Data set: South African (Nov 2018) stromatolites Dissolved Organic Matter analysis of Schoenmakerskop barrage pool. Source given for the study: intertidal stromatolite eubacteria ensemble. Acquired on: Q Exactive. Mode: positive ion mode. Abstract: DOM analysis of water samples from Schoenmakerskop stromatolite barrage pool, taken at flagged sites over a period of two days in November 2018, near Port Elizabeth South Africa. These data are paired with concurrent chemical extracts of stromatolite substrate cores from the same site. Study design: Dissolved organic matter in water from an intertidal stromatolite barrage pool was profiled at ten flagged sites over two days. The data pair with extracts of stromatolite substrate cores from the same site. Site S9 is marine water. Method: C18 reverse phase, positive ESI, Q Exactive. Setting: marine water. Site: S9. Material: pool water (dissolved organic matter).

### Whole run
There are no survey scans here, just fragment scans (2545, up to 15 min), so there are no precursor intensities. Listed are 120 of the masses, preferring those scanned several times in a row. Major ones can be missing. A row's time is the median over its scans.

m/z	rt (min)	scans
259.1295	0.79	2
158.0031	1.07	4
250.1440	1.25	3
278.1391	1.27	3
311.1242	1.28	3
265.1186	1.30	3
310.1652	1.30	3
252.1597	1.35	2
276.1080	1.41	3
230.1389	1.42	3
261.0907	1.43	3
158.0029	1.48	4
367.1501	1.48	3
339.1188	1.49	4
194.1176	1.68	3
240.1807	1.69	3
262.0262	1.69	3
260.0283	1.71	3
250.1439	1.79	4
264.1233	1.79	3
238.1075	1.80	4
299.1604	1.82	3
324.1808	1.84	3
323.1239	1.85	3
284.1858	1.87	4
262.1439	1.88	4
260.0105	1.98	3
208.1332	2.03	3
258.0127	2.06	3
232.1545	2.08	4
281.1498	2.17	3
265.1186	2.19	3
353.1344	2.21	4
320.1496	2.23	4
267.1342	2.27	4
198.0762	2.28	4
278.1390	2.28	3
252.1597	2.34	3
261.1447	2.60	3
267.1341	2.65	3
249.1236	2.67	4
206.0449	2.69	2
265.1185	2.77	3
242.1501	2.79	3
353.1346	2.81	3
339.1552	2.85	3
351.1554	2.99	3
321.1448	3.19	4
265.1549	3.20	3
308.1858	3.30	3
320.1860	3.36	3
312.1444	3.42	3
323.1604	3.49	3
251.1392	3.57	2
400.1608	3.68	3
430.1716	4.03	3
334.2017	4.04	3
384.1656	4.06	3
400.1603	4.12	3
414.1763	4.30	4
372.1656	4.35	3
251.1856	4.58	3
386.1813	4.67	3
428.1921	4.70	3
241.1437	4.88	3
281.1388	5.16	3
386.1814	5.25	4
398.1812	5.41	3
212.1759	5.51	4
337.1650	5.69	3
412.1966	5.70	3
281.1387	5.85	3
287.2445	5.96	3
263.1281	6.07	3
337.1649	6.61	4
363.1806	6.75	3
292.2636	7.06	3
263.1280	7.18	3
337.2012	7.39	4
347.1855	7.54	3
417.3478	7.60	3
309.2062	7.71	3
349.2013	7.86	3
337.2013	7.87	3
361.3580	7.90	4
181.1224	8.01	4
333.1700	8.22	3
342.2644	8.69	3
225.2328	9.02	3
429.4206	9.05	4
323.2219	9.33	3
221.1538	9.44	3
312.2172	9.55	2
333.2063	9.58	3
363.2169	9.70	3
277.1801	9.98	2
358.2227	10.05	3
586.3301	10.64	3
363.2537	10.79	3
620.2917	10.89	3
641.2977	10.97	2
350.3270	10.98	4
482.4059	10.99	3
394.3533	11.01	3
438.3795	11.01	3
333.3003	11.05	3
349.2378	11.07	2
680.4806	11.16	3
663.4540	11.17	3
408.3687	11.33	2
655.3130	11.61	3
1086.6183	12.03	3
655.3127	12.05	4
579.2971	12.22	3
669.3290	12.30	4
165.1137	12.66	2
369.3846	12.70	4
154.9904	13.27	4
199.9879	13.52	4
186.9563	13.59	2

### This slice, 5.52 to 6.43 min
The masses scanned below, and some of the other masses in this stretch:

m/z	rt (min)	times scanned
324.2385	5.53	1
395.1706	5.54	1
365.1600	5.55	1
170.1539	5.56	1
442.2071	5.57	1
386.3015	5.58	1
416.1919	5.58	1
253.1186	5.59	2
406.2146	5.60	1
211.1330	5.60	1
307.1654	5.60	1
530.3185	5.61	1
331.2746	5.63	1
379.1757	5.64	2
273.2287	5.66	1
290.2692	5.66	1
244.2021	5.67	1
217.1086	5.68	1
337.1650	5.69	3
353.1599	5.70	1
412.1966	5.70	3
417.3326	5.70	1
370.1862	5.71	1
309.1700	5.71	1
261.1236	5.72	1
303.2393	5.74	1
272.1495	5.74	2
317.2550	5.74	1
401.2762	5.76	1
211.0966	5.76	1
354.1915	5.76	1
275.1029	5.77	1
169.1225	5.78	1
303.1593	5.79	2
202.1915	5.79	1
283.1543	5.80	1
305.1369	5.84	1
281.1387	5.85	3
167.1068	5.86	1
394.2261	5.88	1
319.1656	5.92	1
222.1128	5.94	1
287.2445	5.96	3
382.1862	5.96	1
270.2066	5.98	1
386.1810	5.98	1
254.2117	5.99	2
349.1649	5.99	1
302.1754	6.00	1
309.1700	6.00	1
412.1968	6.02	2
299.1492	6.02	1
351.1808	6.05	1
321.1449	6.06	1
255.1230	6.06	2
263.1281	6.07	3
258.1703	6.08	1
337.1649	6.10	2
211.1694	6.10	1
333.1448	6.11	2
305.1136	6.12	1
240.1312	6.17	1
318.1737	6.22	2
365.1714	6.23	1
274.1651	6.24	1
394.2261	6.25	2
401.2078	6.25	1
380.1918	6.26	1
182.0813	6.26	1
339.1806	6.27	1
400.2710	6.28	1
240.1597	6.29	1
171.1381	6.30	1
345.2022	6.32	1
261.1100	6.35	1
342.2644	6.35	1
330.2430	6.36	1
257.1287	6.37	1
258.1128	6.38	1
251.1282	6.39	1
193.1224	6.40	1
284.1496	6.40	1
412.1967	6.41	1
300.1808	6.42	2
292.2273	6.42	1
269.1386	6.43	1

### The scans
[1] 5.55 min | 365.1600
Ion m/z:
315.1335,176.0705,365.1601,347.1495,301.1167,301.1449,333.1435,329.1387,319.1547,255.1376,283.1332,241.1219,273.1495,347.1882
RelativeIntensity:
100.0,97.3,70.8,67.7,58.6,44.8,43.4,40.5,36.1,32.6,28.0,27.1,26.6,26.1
Losses from the precursor: H2O to 347.1495, 2 H2O to 329.1387, CH2O2 to 319.1547, CH2O2 + H2O to 301.1449. Likely formula C19H24O7 ([M+H]+, ion C19H25O7+).

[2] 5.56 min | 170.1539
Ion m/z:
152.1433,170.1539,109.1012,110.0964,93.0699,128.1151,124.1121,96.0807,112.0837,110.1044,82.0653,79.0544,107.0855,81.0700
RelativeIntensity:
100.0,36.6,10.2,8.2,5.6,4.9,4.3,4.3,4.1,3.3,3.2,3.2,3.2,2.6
The ion is C10H20NO+.

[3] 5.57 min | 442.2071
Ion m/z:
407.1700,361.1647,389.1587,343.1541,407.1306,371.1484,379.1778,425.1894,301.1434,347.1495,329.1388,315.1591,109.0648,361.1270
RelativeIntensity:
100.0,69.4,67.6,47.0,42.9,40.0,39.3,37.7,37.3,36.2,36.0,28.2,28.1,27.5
Likely formula C21H28O9 ([M+NH4]+, ion C21H32NO9+).

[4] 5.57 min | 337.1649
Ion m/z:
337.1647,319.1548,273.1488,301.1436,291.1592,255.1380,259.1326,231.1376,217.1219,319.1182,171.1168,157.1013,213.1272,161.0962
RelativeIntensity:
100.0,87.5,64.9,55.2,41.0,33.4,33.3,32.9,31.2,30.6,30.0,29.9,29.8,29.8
The ion is C18H25O6+.

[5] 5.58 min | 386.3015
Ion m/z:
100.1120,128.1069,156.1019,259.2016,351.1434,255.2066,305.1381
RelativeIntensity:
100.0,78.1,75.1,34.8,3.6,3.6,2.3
Likely formula C20H39N3O4 ([M+H]+, ion C20H40N3O4+). Class: Carboxylic acids and derivatives.

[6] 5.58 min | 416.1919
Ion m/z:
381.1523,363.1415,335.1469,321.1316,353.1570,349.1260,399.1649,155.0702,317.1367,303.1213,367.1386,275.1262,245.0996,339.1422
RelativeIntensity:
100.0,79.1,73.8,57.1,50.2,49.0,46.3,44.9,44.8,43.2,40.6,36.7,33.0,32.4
Losses from the precursor: NH3 to 399.1649. The ion is C19H30NO9+. This ion alone may not settle the call.

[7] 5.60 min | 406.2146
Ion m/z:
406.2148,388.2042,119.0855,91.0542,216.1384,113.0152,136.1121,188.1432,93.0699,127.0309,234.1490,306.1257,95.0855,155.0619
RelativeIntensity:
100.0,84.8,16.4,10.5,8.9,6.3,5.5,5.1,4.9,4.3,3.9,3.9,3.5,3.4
Likely formula C23H32ClNO3 ([M+H]+, ion C23H33ClNO3+).
Ranked candidates for C23H32ClNO3 [M+H]+: halichlorine, CC1C=CC(O)C=C(Cl)CCOC(=O)C2=CCC3CCCC4(CCCC14)N3C2: 0.19; not listed: 0.81

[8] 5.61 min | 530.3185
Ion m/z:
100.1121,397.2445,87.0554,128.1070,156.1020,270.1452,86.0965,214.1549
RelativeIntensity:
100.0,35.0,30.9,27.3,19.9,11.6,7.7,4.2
Fragments with one fitting formula: 156.1020 C8H14NO2+, 128.1070 C7H14NO+, 100.1121 C6H14N+, 87.0554 C3H7N2O+, 86.0965 C5H12N+. Tentative formulas, best first: C24H44N5O8+ 0.19.

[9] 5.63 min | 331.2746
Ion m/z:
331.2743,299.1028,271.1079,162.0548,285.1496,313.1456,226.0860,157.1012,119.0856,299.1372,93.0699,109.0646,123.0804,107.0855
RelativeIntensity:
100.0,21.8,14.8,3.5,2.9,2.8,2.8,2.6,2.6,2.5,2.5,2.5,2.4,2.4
Fragments with one fitting formula: 157.1012 C12H13+, 123.0804 C8H11O+, 119.0856 C9H11+, 109.0646 C7H9O+, 93.0699 C7H9+.

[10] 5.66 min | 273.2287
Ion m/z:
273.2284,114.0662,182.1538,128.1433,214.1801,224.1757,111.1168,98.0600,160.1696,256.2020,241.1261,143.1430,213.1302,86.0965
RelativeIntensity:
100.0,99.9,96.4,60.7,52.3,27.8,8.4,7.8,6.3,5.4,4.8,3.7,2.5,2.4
Likely formula C13H28N4O2 ([M+H]+, ion C13H29N4O2+).

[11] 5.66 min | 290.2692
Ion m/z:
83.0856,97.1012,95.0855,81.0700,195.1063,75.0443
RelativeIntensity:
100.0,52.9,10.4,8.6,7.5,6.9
Level 4: C16H36NO3+.

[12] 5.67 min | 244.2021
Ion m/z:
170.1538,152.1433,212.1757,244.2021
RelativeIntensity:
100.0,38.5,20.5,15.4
The ion is C12H26N3O2+.

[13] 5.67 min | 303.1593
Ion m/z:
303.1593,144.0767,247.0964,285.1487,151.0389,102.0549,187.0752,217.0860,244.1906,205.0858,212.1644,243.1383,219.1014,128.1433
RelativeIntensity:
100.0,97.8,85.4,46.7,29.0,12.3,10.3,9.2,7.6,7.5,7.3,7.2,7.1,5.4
Losses from the precursor: H2O to 285.1487, C4H8 to 247.0964. The ion is C18H23O4+.

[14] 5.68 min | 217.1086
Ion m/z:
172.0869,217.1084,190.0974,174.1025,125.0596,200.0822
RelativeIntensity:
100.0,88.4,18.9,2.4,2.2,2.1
Likely formula C11H12N4O ([M+H]+, ion C11H13N4O+).

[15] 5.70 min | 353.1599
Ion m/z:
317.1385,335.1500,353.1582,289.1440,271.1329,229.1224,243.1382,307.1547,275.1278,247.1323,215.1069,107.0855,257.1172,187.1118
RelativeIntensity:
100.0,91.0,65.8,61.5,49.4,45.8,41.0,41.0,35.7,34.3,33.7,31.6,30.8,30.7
The ion is C18H25O7+.

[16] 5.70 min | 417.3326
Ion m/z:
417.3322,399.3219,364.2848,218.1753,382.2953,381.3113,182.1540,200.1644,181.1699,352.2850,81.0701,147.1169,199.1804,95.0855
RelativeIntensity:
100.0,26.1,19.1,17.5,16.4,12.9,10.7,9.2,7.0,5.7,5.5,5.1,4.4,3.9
Level 4: C22H44N2O5 | [M+H]+.

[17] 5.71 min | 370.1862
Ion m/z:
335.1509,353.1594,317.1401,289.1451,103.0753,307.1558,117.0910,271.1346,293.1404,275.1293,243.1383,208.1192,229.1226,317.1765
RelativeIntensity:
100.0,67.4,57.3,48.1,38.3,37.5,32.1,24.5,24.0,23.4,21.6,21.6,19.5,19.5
Losses from the precursor: NH3 to 353.1594. The ion is C18H28NO7+. This ion alone may not settle the call.

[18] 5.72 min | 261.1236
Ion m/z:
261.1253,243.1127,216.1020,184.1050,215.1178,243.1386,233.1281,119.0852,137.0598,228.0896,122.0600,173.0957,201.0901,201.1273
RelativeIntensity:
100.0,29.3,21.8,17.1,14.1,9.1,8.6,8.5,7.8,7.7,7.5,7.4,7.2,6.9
Losses from the precursor: H2O to 243.1127, CO to 233.1281, CH3NO to 216.1020, CH2O2 to 215.1178. Fragments with one fitting formula: 173.0957 C12H13O+, 137.0598 C8H9O2+, 122.0600 C7H8NO+, 119.0852 C9H11+.

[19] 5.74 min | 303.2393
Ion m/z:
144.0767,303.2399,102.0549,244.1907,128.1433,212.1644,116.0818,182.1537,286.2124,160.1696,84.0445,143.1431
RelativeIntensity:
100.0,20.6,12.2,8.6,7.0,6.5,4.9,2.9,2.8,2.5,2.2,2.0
Best ion formula, uncertain: C14H31N4O3+.

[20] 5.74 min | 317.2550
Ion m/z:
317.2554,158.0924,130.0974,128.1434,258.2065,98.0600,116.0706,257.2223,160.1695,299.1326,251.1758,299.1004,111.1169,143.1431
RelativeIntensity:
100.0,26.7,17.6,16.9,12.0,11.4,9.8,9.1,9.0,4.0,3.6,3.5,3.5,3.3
Fragments with one fitting formula: 158.0924 C6H12N3O2+, 130.0974 C5H12N3O+, 128.1434 C8H18N+, 116.0706 C5H10NO2+, 98.0600 C5H8NO+. Tentative formulas, best first: C15H33N4O3+ 0.38.

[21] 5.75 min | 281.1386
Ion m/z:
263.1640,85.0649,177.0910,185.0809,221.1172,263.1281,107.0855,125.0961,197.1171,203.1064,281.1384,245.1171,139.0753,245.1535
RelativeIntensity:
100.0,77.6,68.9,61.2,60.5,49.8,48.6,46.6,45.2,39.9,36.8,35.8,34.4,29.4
Losses from the precursor: H2O to 263.1281, 2 H2O to 245.1171, C2H4O2 to 221.1172. The ion is C15H21O5+.

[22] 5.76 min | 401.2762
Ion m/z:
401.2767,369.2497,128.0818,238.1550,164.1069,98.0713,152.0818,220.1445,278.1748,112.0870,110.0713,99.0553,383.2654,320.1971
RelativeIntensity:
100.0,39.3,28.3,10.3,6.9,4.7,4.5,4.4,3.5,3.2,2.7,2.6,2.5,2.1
Likely formula C19H36N4O5 ([M+H]+, ion C19H37N4O5+).

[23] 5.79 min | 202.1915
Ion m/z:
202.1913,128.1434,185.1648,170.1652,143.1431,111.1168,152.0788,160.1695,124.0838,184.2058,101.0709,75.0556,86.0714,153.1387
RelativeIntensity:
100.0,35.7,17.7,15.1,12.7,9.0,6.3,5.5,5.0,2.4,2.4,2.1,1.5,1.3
Likely formula C10H23N3O ([M+H]+, ion C10H24N3O+). Class: Organonitrogen compounds.

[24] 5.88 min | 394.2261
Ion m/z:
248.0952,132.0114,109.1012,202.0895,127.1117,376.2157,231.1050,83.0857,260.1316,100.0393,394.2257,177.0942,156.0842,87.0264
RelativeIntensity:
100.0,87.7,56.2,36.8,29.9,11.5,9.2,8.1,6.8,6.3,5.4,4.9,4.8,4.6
Likely formula C18H35NO6S ([M+H]+, ion C18H36NO6S+). Class: Carboxylic acids and derivatives.

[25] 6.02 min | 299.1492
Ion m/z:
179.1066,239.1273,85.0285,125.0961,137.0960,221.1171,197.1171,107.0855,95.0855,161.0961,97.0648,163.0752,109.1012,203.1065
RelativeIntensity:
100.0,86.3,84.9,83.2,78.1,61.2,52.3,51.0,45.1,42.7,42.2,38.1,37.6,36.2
Likely formula C15H22O6 ([M+H]+, ion C15H23O6+).

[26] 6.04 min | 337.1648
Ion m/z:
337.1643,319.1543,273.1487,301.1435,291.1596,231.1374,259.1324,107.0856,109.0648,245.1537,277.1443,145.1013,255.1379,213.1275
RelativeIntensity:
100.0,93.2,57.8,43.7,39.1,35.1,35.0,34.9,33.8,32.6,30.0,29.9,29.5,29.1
The ion is C18H25O6+.

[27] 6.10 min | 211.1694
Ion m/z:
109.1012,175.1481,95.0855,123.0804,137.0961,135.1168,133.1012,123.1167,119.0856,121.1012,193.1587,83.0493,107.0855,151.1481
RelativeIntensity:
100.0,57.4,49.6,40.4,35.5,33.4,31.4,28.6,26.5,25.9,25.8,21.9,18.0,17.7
Level 3: related to the [M+H-H2O]+ ion of 3-hydroxylauric acid, CCCCCCCCCC(O)CC(=O)O, with +C (+12.0000 Da). That gives C13H23O2+. Treat the relationship as a lead only.

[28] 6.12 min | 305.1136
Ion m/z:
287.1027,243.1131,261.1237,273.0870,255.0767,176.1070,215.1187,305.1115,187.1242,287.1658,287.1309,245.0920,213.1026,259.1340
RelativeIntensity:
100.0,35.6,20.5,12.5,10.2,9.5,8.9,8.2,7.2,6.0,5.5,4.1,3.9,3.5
Likely formula C15H16N2O5 ([M+H]+, ion C15H17N2O5+).

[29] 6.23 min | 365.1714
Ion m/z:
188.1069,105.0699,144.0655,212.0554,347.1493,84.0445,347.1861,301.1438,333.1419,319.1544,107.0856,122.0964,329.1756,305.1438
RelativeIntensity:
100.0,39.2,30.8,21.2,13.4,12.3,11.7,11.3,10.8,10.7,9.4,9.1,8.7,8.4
Likely formula C18H24N2O6 ([M+H]+, ion C18H25N2O6+). Class: Carboxylic acids and derivatives.

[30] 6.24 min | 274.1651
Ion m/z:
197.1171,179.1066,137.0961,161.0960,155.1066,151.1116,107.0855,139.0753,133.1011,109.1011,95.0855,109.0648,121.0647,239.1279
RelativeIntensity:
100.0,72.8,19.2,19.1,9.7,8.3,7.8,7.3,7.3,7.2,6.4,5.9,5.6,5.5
Likely formula C13H20O5 ([M+NH4]+, ion C13H24NO5+).

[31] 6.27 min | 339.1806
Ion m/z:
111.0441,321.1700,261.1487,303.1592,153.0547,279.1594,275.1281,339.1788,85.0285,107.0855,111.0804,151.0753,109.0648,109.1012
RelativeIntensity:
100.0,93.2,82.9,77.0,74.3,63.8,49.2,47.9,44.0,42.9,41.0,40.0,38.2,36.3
The ion is C18H27O6+.

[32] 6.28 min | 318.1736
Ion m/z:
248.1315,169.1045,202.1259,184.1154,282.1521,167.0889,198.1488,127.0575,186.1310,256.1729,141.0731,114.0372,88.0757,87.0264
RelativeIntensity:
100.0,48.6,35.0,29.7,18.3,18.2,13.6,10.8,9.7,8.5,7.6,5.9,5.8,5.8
Likely formula C15H27NO4S ([M+H]+, ion C15H28NO4S+). Class: Carboxylic acids and derivatives.

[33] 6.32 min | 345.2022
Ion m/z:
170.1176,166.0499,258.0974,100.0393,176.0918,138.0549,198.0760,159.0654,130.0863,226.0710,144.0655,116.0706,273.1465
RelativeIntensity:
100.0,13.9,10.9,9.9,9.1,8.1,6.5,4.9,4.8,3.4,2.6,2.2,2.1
Likely formula C16H28N2O6 ([M+H]+, ion C16H29N2O6+). Class: Carboxylic acids and derivatives.

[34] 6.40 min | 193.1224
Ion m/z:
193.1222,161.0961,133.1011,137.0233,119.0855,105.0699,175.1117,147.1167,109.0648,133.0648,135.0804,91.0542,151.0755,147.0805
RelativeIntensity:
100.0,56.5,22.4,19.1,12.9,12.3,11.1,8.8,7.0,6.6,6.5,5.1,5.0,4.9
The ion is C12H17O2+.

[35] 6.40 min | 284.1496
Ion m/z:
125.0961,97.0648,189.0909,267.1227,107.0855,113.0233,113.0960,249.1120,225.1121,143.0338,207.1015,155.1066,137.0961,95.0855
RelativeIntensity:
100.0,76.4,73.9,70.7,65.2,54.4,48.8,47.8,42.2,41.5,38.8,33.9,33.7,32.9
Likely formula C14H18O5 ([M+NH4]+, ion C14H22NO5+).

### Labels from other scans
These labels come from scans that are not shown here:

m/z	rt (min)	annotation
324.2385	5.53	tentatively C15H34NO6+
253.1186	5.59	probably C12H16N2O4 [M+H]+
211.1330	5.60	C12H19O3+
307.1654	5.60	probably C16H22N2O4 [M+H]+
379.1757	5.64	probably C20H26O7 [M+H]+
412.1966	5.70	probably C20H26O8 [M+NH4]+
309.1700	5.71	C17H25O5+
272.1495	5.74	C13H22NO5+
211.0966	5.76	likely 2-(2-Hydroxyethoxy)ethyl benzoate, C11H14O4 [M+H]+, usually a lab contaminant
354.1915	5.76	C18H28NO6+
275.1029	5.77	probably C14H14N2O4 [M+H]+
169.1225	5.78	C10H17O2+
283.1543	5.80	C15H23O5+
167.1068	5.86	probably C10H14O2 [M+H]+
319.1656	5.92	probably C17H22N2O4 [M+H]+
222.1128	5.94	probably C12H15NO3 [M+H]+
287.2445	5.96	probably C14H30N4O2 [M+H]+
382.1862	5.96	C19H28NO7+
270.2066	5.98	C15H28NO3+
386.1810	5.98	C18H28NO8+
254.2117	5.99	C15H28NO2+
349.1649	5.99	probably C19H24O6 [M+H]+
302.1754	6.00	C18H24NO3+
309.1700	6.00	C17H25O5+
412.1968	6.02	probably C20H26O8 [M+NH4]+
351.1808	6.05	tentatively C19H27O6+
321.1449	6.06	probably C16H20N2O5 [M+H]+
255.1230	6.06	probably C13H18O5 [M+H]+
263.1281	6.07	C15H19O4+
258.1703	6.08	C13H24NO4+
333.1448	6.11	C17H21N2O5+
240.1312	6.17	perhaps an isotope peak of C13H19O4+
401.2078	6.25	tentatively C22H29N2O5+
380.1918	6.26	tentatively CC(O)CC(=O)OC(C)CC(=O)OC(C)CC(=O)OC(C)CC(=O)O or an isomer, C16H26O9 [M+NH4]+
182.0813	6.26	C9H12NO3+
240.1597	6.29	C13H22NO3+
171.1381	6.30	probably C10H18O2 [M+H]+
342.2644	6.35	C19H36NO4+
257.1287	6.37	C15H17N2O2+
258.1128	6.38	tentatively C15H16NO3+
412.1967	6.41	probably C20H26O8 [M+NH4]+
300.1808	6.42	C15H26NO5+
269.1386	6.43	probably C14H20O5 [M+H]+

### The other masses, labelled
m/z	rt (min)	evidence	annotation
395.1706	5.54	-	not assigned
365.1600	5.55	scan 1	probably C19H24O7 [M+H]+
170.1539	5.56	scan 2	C10H20NO+
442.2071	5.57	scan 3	probably C21H28O9 [M+NH4]+
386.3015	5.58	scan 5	probably C20H39N3O4 [M+H]+
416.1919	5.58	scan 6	probably C19H30NO9+
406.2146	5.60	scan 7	probably C23H32ClNO3 [M+H]+
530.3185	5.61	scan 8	not assigned
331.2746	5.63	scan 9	not assigned
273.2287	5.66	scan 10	probably C13H28N4O2 [M+H]+
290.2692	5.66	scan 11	C16H36NO3+
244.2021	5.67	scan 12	C12H26N3O2+
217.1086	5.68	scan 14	probably C11H12N4O [M+H]+
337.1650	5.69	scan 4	C18H25O6+
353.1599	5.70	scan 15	C18H25O7+
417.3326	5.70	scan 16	probably C22H44N2O5 [M+H]+
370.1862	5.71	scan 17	probably C18H28NO7+
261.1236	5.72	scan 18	not assigned
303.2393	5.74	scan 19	tentatively C14H31N4O3+
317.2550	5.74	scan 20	not assigned
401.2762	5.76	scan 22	probably C19H36N4O5 [M+H]+
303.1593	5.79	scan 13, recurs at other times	C18H23O4+ (perhaps background, or a peak's tail)
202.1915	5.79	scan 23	probably C10H23N3O [M+H]+
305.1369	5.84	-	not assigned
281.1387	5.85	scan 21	C15H21O5+
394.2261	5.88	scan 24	probably C18H35NO6S [M+H]+
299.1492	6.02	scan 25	probably C15H22O6 [M+H]+
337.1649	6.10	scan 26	C18H25O6+
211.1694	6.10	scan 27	C13H23O2+
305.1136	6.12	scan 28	probably C15H16N2O5 [M+H]+
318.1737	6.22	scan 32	probably C15H27NO4S [M+H]+
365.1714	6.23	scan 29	probably C18H24N2O6 [M+H]+
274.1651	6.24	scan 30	probably C13H20O5 [M+NH4]+
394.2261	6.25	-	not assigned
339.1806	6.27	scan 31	C18H27O6+
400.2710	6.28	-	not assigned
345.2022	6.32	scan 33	probably C16H28N2O6 [M+H]+
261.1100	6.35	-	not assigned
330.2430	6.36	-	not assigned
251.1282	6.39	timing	probably [M+H-H2O]+ of the molecule that gives 269.1386 (C14H20O5)
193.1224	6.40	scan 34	C12H17O2+
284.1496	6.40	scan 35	probably C14H18O5 [M+NH4]+
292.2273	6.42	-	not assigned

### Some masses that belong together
- At 6.43 min, 2 masses probably come from one molecule, C14H20O5: 269.1386 [M+H]+ and 251.1282 [M+H-H2O]+.